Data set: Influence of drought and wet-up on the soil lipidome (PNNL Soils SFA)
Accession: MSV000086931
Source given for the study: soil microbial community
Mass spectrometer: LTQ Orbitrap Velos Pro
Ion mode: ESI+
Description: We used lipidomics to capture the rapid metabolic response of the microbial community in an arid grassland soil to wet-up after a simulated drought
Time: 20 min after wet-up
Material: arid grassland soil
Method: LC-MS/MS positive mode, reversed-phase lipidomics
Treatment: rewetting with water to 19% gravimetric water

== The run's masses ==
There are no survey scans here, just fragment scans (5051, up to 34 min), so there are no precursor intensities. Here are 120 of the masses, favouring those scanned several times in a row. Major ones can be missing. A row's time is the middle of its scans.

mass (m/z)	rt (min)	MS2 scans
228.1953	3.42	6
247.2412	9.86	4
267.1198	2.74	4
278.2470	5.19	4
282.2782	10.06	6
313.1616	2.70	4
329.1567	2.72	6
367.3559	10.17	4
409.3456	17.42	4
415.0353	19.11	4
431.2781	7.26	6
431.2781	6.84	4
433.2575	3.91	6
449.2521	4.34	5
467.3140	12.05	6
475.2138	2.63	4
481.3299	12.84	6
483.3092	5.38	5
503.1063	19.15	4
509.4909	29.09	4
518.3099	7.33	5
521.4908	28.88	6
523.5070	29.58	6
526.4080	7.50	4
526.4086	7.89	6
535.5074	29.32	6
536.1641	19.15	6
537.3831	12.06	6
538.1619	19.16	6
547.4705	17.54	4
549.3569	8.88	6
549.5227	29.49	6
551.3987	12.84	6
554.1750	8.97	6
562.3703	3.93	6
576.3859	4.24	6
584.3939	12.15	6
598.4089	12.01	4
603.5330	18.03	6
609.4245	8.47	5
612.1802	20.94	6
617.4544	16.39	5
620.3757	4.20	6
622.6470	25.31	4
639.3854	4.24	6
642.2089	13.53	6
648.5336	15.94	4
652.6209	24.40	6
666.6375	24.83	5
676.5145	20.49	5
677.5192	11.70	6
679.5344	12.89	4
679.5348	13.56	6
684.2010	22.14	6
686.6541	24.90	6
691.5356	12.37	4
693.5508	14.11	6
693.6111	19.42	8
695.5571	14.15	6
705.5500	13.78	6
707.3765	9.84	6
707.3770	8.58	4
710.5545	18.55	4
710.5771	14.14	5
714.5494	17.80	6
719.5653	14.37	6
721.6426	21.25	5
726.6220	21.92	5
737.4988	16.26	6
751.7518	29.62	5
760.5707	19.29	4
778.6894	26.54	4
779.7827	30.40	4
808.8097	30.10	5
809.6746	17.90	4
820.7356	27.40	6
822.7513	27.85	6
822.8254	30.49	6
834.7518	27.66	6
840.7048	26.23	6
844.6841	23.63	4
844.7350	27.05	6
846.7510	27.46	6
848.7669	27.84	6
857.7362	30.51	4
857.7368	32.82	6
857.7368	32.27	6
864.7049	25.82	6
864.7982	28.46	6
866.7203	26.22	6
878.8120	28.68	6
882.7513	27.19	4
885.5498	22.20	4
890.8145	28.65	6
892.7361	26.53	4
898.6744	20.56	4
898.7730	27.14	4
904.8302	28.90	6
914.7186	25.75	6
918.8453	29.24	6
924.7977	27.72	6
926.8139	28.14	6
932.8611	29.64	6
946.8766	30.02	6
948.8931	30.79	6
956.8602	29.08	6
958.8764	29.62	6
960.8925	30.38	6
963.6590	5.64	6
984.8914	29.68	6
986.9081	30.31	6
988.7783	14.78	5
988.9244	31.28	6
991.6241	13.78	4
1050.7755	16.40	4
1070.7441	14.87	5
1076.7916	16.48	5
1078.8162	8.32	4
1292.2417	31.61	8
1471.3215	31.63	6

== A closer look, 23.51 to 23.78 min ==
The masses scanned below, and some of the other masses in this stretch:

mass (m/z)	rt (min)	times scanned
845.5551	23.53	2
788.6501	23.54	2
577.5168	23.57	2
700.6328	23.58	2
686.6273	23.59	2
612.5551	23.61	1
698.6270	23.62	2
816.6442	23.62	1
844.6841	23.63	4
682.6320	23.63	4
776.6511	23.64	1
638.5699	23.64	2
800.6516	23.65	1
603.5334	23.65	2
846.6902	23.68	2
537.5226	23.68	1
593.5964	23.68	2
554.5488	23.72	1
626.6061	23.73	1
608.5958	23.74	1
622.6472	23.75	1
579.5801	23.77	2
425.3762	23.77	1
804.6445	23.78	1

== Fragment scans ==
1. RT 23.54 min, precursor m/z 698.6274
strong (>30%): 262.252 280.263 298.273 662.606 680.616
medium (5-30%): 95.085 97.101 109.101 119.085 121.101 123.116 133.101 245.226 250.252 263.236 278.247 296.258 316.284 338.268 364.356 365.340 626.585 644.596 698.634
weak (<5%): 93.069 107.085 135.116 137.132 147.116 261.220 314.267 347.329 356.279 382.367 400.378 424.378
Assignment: Precursor loses H2O to 680.616, 2 H2O to 662.606, 3 H2O to 644.596. Likely formula C42H83NO6 ([M+H]+, ion C42H84NO6+). Class: Sphingolipids.

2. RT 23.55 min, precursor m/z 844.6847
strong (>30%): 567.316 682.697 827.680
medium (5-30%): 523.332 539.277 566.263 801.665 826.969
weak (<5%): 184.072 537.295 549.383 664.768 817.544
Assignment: Composition C48H94NO10+; not identified further. A better scan would help confirm this.

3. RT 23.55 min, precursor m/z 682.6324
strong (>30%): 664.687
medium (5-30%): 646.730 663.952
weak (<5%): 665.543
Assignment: Ion formula probably C42H84NO5+. Some main peaks are unassigned, so the spectrum may be mixed.

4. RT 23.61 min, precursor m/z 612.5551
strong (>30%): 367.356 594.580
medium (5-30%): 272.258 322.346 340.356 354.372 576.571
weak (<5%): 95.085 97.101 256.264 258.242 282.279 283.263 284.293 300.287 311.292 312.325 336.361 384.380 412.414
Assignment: Reads as inorganic or metal-containing ion. A better scan would help confirm this.

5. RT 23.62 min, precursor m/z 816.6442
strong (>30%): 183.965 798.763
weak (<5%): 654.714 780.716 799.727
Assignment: Likely formula C46H90NO8P ([M+H]+, ion C46H91NO8P+). Class: Glycerophospholipids. A better scan would help confirm this.

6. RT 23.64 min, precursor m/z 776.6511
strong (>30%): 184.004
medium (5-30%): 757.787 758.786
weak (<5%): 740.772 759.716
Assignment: Ion formula probably C44H91NO7P+. A better scan would help confirm this.

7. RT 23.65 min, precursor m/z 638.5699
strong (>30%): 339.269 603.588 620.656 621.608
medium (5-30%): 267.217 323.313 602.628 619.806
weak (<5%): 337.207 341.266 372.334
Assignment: Ion formula probably C39H76NO5+. A better scan would help confirm this. Some main peaks are unassigned, so the spectrum may be mixed.

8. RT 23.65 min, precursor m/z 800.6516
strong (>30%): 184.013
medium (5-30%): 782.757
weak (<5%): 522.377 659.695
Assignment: Ion formula probably C46H91NO7P+. A better scan would help confirm this.

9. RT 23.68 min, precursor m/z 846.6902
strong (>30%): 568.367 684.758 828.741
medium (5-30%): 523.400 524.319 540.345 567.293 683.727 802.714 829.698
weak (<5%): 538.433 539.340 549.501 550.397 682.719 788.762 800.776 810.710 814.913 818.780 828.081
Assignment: Ion formula probably C48H97NO8P+. A better scan would help confirm this. Some main peaks are unassigned, so the spectrum may be mixed.

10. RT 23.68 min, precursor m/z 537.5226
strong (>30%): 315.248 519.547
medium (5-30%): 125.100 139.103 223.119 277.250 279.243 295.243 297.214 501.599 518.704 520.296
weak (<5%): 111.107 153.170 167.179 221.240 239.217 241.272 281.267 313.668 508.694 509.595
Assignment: Ion formula probably C35H69O3+. A better scan would help confirm this.

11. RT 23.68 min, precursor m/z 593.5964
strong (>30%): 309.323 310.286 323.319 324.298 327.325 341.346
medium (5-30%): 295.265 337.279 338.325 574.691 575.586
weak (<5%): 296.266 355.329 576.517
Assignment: Precursor loses H2O to 575.586. Ion formula probably C38H77N2O2+.

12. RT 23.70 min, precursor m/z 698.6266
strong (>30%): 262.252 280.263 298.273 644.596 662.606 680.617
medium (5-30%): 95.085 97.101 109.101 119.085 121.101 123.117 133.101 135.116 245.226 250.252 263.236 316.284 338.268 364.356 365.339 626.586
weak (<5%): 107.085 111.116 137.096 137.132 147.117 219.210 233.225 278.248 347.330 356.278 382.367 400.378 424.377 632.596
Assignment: Precursor loses H2O to 680.617, 2 H2O to 662.606, 3 H2O to 644.596. Likely formula C42H83NO6 ([M+H]+, ion C42H84NO6+). Class: Sphingolipids.

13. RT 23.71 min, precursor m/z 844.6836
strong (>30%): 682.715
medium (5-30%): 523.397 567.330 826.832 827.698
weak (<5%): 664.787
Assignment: Ion formula probably C48H94NO10+. A better scan would help confirm this.

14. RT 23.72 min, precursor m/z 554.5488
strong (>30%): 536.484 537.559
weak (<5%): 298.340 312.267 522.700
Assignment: Ion formula probably C35H72NO3+. Another ion of the same compound would help confirm this. Some main peaks are unassigned, so the spectrum may be mixed.

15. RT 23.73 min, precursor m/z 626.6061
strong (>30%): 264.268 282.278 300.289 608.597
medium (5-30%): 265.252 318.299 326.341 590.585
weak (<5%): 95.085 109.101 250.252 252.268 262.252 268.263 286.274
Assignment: Precursor loses H2O to 608.597, 2 H2O to 590.585. Tentatively the lipid Cer 39:0;O3 (C39H79NO4, [M+H]+).

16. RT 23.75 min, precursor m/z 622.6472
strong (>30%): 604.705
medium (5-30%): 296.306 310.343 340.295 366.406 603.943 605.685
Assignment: Reads as inorganic or metal-containing ion. A better scan would help confirm this.

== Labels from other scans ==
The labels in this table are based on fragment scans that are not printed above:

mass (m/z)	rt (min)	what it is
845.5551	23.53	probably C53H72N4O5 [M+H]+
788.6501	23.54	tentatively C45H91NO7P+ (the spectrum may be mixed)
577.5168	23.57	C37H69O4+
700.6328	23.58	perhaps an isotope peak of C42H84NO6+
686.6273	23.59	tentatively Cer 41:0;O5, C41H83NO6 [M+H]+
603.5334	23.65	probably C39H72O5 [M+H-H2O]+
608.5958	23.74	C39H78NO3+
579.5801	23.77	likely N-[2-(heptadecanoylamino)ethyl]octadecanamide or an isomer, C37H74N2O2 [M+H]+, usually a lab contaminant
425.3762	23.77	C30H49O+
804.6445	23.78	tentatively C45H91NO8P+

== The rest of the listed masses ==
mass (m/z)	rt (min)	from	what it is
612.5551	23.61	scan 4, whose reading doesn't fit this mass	unlabelled
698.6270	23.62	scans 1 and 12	probably C42H83NO6 [M+H]+
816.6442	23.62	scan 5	probably C46H90NO8P [M+H]+
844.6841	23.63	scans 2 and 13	probably C48H94NO10+
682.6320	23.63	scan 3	tentatively C42H84NO5+ (the spectrum may be mixed)
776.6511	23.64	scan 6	tentatively C44H91NO7P+
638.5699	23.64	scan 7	tentatively C39H76NO5+ (the spectrum may be mixed)
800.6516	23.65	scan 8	tentatively C46H91NO7P+
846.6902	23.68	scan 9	tentatively C48H97NO8P+ (the spectrum may be mixed)
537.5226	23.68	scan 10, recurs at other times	tentatively C35H69O3+ (perhaps background, or a peak's tail)
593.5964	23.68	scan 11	tentatively C38H77N2O2+
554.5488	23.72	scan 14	tentatively C35H72NO3+ (the spectrum may be mixed)
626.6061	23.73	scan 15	tentatively Cer 39:0;O3, C39H79NO4 [M+H]+
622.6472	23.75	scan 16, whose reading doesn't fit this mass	unlabelled